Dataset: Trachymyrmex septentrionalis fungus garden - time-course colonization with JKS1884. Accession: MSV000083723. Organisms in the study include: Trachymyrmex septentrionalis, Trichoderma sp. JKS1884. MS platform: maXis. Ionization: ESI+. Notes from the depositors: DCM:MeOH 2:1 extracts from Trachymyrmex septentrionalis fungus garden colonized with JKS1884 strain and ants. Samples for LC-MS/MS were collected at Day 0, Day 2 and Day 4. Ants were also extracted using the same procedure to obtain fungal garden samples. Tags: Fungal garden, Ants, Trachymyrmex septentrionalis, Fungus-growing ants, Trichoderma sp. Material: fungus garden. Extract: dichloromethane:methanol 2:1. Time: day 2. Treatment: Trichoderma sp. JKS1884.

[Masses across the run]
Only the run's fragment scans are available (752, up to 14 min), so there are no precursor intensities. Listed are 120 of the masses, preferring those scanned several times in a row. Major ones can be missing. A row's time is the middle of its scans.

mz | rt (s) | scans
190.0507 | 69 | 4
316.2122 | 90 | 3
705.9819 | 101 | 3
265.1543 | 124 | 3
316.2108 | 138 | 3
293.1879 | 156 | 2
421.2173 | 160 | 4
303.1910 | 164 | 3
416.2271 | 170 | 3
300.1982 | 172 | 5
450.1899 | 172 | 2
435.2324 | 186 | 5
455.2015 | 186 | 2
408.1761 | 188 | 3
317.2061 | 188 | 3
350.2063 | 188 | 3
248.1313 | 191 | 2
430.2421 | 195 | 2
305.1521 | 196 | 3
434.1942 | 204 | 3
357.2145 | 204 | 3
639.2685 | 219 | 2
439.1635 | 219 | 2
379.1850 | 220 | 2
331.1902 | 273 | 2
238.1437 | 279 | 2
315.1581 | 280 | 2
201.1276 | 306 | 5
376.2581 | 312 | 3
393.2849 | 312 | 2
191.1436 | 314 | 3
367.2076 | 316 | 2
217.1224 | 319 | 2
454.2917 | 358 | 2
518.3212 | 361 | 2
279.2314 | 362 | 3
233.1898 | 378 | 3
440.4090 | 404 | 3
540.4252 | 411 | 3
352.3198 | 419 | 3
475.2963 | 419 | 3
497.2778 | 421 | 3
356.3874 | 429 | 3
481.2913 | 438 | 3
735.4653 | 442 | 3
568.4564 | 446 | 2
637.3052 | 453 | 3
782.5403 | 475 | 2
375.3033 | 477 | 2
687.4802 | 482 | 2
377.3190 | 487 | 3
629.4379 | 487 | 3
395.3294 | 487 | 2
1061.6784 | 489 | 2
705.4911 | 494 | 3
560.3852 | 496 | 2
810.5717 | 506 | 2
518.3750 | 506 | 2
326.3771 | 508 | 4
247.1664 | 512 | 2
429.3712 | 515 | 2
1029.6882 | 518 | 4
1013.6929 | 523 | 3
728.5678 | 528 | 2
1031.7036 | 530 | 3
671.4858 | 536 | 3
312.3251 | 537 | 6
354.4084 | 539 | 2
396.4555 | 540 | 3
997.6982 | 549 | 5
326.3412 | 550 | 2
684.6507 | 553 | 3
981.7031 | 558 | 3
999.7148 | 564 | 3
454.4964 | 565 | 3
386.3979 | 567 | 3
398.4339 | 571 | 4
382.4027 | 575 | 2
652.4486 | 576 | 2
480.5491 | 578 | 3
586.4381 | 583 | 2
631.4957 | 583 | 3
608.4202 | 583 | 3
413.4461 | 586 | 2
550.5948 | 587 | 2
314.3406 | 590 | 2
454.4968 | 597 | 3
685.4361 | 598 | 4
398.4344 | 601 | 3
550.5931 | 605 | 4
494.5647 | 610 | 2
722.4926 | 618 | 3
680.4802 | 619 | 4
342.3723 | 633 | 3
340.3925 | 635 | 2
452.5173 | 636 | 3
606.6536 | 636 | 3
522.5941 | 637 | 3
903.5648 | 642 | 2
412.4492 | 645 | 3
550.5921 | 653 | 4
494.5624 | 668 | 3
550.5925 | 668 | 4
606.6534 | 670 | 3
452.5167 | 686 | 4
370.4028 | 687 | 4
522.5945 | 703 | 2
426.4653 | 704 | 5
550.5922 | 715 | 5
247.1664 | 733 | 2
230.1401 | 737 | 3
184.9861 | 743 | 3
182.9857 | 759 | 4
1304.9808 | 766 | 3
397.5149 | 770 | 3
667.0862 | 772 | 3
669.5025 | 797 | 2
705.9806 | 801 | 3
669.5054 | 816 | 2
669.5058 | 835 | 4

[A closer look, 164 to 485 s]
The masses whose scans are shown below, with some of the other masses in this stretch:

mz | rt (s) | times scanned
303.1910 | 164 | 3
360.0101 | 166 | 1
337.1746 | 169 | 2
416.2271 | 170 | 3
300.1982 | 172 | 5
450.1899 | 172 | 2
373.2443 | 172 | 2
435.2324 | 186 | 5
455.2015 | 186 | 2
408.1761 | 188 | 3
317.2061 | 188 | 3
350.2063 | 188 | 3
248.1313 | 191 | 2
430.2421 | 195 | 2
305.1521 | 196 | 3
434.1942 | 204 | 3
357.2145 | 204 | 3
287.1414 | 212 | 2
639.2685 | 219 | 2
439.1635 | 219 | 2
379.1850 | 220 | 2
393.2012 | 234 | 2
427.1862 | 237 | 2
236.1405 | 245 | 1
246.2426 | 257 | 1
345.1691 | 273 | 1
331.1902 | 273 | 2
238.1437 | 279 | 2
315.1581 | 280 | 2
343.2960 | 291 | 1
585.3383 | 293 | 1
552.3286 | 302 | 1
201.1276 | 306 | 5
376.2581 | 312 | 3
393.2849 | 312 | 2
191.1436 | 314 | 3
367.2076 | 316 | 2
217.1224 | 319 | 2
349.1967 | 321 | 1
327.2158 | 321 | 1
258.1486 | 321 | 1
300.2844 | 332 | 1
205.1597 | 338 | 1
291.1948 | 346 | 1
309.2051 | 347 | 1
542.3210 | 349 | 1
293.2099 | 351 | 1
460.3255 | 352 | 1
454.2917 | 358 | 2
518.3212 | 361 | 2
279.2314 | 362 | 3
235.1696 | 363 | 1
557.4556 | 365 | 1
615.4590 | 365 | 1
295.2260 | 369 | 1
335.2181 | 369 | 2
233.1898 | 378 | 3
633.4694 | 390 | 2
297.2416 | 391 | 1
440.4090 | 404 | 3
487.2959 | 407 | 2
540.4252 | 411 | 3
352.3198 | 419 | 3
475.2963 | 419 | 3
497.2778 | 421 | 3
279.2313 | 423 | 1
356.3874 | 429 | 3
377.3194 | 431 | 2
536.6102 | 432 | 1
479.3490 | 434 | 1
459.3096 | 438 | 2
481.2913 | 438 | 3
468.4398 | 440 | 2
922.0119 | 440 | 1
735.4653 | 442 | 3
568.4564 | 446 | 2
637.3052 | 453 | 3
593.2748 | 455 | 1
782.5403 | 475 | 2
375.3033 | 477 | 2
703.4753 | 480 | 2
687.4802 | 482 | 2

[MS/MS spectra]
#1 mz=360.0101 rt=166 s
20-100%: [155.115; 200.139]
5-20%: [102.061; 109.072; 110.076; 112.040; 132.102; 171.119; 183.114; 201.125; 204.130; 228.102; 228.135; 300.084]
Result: By mass alone: 112.040 C5H6NO2+. Formula: undetermined. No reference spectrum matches.

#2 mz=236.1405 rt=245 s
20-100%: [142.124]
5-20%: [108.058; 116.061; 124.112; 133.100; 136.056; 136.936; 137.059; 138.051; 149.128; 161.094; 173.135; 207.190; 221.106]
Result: By mass alone: 142.124 C8H16NO+. Formula: undetermined. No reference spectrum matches.

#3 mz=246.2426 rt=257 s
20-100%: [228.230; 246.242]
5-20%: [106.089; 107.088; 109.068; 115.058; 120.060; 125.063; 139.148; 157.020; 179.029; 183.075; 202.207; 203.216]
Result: Formula: undetermined. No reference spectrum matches.

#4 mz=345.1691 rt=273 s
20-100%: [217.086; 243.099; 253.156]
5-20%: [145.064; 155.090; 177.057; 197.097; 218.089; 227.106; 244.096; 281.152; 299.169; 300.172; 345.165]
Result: C20H25O5+; most likely C20H24O5 as [M+H]+. No structure assigned.

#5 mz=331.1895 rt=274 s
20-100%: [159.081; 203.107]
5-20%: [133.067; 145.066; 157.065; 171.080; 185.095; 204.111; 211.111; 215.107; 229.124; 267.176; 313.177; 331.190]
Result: Likely 15-Hydroxy-7-oxodehydroabietic acid, CC(C)(O)c1ccc2c(c1)C(=O)CC1C(C)(C(=O)O)CCCC21C or a close isomer (C20H26O4, [M+H]+). Estimated probability 0.70. Class: Prenol lipids.
Peak formulas, by exact mass: m/z 145.066 C10H9O+ (C10H18O3 lost) | m/z 157.065 C11H9O+ (C9H18O3 lost) | m/z 159.081 C11H11O+ (C9H16O3 lost) | m/z 171.080 C12H11O+ (C8H16O3 lost) | m/z 203.107 C13H15O2+ (C7H12O2 lost) | m/z 211.111 C15H15O+ (C5H12O3 lost) | m/z 215.107 C14H15O2+ (C6H12O2 lost) | m/z 229.124 C15H17O2+ (C5H10O2 lost) | m/z 267.176 C19H23O+ (CH2O2 + H2O lost) | m/z 331.190 precursor
Candidates for C20H26O4 [M+H]+, with the chance of each: 15-Hydroxy-7-oxodehydroabietic acid, CC(C)(O)c1ccc2c(c1)C(=O)CC1C(C)(C(=O)O)CCCC21C (31%) | not listed (69%)

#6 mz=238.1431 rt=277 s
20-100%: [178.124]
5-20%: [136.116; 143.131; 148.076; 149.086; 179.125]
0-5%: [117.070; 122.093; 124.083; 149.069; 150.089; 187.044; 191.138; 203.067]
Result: C13H20NO3+; most likely C13H19NO3 as [M+H]+. No structure assigned. A better scan would help confirm this. Estimated probability 0.83.
Peak formulas, by exact mass: m/z 148.076 C9H10NO+ (C4H10O2 lost) | m/z 178.124 C11H16NO+ (C2H4O2 lost)

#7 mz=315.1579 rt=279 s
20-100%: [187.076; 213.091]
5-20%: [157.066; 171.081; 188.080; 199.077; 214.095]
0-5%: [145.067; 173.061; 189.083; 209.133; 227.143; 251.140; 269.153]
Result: [M+H]+ of C19H22O4; best candidate, uncertain: CC(=O)c1ccc2c(c1)C(=O)CC1C(C)(C(=O)O)CCCC21C. Estimated probability 0.60. Class: Prenol lipids.
Peak formulas, by exact mass: m/z 157.066 C11H9O+ (C8H14O3 lost) | m/z 171.081 C12H11O+ (C7H12O3 lost) | m/z 187.076 C12H11O2+ (C7H12O2 lost) | m/z 199.077 C13H11O2+ (C6H12O2 lost) | m/z 269.153 C18H21O2+ (CH2O2 lost)
Candidates for C19H22O4 [M+H]+, with the chance of each: CC(=O)c1ccc2c(c1)C(=O)CC1C(C)(C(=O)O)CCCC21C (60%) | not listed (40%)

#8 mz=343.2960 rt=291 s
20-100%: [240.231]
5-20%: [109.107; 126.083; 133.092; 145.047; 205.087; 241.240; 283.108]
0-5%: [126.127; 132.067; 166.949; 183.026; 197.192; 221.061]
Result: The ion is C19H39N2O3+. A better scan would help confirm this.

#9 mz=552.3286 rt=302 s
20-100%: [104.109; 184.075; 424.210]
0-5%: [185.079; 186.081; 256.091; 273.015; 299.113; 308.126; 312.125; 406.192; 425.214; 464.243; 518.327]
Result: A weak lead: LPC 18:2;O2, C26H50NO9P, [M+H]+. Estimated probability 0.90.
Peak formulas, by exact mass: m/z 184.075 C5H15NO4P+ | m/z 424.210 C18H35NO8P+ (C8H16O lost)

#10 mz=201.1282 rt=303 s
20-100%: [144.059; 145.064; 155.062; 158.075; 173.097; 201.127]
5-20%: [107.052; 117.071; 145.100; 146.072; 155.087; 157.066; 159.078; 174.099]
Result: Ion formula probably C14H17O+. A better scan would help confirm this.

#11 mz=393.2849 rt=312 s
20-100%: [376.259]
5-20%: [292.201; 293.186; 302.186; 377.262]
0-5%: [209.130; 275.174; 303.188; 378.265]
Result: Ion formula probably C21H37N4O3+. This ion alone may not settle the call.

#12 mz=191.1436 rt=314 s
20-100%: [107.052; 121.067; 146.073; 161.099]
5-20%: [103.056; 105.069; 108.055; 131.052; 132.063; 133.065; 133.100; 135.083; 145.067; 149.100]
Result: The ion is C13H19O+. A better scan would help confirm this. Some main peaks are unassigned, so the spectrum may be mixed.

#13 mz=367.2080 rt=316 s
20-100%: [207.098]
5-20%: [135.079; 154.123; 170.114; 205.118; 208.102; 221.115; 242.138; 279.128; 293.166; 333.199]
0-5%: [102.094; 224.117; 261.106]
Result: Ion formula probably C18H32NaO6+. A better scan would help confirm this.

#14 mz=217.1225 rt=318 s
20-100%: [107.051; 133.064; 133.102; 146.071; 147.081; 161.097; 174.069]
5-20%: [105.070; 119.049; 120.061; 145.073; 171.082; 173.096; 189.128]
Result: Ion formula probably C14H17O2+. A better scan would help confirm this. Estimated probability 0.81.
Peak formulas, by exact mass: m/z 105.070 C8H9+ (C6H8O2 lost) | m/z 119.049 C8H7O+ (C6H10O lost) | m/z 133.064 C9H9O+ (C5H8O lost) | m/z 133.102 C10H13+ (C4H4O2 lost) | m/z 147.081 C10H11O+ (C4H6O lost) | m/z 161.097 C11H13O+ (C3H4O lost) | m/z 171.082 C12H11O+ (C2H6O lost) | m/z 173.096 C12H13O+ (C2H4O lost) | m/z 174.069 C11H10O2+• | m/z 189.128 C13H17O+ (CO lost)

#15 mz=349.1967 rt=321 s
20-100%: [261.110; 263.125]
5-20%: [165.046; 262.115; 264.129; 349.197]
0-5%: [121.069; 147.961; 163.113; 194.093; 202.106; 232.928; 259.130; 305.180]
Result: Ion formula probably C18H30NaO5+. This ion alone may not settle the call. Estimated probability 0.77.
Peak formulas, by exact mass: m/z 163.113 C11H15O+ (C7H15NaO4 lost) | m/z 261.110 C13H18NaO4+ (C5H12O lost) | m/z 349.197 precursor

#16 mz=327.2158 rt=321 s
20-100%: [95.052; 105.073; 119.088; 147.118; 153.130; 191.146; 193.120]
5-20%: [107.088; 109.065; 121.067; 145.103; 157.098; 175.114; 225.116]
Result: Ion formula probably C18H31O5+. A better scan would help confirm this. Some main peaks are unassigned, so the spectrum may be mixed.

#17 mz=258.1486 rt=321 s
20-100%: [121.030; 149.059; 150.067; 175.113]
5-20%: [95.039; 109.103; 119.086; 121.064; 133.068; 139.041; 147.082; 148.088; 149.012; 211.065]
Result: Ion formula probably C16H20NO2+. This ion alone may not settle the call. Estimated probability 0.77.
Peak formulas, by exact mass: m/z 109.103 C8H13+ (C8H7NO2 lost) | m/z 119.086 C9H11+ (C7H9NO2 lost) | m/z 121.030 C7H5O2+ (C9H15N lost) | m/z 147.082 C10H11O+ (C6H9NO lost) | m/z 150.067 C9H10O2+• | m/z 175.113 C12H15O+ (C4H5NO lost)

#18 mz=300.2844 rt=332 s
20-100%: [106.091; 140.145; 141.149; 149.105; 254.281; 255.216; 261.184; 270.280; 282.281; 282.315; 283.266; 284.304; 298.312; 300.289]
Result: Losses from the precursor: CH2O2 to 254.281. Formula: undetermined. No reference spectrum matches.

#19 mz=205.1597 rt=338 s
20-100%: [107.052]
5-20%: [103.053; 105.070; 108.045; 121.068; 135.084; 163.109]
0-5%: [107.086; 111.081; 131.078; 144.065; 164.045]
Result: The ion is C14H21O+. A better scan would help confirm this. Some main peaks are unassigned, so the spectrum may be mixed.

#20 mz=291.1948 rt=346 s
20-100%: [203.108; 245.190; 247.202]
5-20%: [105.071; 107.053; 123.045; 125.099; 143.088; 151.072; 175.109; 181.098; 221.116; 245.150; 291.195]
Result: C18H27O3+; most likely C18H26O3 as [M+H]+. No structure assigned.

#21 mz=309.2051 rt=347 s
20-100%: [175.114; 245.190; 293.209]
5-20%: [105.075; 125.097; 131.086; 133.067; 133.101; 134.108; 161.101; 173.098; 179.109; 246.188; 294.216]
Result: The ion is C18H29O4+.

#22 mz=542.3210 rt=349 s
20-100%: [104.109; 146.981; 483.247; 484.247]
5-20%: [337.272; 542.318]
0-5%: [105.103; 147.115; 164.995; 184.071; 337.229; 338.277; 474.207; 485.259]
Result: Ion formula probably C26H50NNaO7P+. A better scan would help confirm this.

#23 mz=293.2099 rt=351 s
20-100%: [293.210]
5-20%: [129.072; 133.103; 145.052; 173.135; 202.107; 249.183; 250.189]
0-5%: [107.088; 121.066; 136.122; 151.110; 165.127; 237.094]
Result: Formula: undetermined. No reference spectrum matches.

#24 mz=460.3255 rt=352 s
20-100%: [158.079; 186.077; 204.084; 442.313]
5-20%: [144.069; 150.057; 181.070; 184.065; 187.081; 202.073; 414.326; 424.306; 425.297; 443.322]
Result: Losses from the precursor: 2 H2O to 424.306. Formula: undetermined. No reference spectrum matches.

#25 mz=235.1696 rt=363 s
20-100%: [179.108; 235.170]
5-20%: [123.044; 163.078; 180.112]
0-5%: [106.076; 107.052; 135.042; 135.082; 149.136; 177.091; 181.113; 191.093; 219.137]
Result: C15H23O2+; most likely C15H22O2 as [M+H]+. No structure assigned. A better scan would help confirm this. Estimated probability 0.90.
Peak formulas, by exact mass: m/z 123.044 C7H7O2+ (C8H16 lost) | m/z 179.108 C11H15O2+ (C4H8 lost) | m/z 235.170 precursor

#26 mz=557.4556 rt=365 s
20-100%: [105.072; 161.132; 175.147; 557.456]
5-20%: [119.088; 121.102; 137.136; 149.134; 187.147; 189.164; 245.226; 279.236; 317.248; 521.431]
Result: Ion formula probably C36H61O4+. A better scan would help confirm this.

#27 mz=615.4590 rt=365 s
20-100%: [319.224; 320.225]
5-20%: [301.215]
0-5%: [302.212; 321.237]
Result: The ion is C36H64NaO6+.

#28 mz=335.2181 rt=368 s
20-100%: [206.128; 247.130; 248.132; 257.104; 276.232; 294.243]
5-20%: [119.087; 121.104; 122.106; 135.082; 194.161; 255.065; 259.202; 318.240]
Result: Ion formula probably C18H32NaO4+. A better scan would help confirm this. Some main peaks are unassigned, so the spectrum may be mixed.

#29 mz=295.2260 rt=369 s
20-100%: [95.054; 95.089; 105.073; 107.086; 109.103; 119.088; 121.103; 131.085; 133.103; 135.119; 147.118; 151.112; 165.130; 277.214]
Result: The ion is C18H31O3+. A better scan would help confirm this. Some main peaks are unassigned, so the spectrum may be mixed.

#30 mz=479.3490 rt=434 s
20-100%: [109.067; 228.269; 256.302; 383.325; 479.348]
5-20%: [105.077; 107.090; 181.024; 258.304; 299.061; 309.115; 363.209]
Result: The ion is C30H48NaO3+. This ion alone may not settle the call. Some main peaks are unassigned, so the spectrum may be mixed.

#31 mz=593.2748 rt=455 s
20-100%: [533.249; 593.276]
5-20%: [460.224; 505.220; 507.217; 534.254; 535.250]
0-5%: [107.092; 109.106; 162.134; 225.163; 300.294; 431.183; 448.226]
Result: Ion formula probably C35H37N4O5+. Estimated probability 0.59.
Peak formulas, by exact mass: m/z 448.226 C26H30N3O4+ (C9H7NO lost) | m/z 460.224 C27H30N3O4+ (C8H7NO lost) | m/z 505.220 C35H27N3O+• | m/z 533.249 C34H33N2O4+ (CH4N2O lost) | m/z 593.276 precursor

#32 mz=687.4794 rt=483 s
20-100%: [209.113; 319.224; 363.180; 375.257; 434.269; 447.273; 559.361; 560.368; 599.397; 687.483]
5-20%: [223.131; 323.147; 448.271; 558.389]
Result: Formula: undetermined. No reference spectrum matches.

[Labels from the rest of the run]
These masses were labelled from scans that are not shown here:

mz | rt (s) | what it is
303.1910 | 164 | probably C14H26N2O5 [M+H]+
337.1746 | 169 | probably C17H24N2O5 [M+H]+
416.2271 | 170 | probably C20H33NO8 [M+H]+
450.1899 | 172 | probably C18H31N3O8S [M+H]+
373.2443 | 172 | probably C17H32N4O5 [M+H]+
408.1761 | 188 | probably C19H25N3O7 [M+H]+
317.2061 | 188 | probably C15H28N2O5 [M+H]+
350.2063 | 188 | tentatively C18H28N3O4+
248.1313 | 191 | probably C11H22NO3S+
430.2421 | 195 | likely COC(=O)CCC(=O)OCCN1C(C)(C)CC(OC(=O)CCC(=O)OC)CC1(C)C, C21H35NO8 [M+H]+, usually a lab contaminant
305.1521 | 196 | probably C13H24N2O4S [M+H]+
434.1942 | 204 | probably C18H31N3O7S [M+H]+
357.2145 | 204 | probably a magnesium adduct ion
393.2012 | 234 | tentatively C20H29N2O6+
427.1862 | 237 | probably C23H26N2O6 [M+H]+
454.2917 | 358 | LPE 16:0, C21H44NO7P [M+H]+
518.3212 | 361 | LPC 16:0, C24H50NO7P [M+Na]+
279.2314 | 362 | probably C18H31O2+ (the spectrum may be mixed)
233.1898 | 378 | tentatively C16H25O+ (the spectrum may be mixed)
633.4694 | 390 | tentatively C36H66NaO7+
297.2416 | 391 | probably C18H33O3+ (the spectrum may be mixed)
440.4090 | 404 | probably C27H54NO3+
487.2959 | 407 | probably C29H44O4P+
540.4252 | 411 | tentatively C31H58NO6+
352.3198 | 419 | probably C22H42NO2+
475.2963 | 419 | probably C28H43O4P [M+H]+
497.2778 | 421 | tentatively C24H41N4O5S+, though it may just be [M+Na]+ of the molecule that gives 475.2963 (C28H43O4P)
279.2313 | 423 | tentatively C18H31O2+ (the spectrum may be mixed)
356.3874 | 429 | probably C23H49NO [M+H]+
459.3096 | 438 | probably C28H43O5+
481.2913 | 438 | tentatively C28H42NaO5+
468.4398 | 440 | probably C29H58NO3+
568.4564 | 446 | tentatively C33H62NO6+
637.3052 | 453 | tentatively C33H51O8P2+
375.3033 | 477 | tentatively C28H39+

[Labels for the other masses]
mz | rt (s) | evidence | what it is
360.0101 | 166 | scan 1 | no label
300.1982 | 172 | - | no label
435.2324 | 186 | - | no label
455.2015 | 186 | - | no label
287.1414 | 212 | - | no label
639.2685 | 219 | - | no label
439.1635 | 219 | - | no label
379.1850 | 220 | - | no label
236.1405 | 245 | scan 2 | no label
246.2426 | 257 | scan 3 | no label
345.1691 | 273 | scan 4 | probably C20H24O5 [M+H]+
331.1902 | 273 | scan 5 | likely 15-Hydroxy-7-oxodehydroabietic acid or an isomer, C20H26O4 [M+H]+
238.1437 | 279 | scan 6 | probably C13H19NO3 [M+H]+
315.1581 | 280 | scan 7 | tentatively CC(=O)c1ccc2c(c1)C(=O)CC1C(C)(C(=O)O)CCCC21C, C19H22O4 [M+H]+
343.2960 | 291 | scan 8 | probably C19H39N2O3+
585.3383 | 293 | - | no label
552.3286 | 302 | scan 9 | tentatively LPC 18:2;O2, C26H50NO9P [M+H]+
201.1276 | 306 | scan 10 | tentatively C14H17O+
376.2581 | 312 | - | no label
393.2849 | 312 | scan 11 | tentatively C21H37N4O3+
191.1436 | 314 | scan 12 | probably C13H19O+ (the spectrum may be mixed)
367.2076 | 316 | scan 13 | tentatively C18H32NaO6+
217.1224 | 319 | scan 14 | tentatively C14H17O2+
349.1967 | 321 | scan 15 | tentatively C18H30NaO5+
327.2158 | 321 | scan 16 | tentatively C18H31O5+ (the spectrum may be mixed)
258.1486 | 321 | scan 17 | tentatively C16H20NO2+
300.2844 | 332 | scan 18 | no label
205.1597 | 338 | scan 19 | probably C14H21O+ (the spectrum may be mixed)
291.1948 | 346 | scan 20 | probably C18H26O3 [M+H]+
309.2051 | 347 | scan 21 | probably C18H29O4+
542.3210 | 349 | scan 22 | tentatively C26H50NNaO7P+
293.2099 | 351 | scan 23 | no label
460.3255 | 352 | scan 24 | no label
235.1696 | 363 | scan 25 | probably C15H22O2 [M+H]+
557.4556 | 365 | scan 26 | tentatively C36H61O4+
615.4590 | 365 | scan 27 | probably C36H64NaO6+
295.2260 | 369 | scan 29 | probably C18H31O3+ (the spectrum may be mixed)
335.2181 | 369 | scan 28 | tentatively C18H32NaO4+ (the spectrum may be mixed)
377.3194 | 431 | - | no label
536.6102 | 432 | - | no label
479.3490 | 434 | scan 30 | probably C30H48NaO3+ (the spectrum may be mixed)
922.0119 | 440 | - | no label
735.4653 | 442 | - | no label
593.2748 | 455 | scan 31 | tentatively C35H37N4O5+
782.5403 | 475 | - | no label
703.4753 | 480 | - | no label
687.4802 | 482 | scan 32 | no label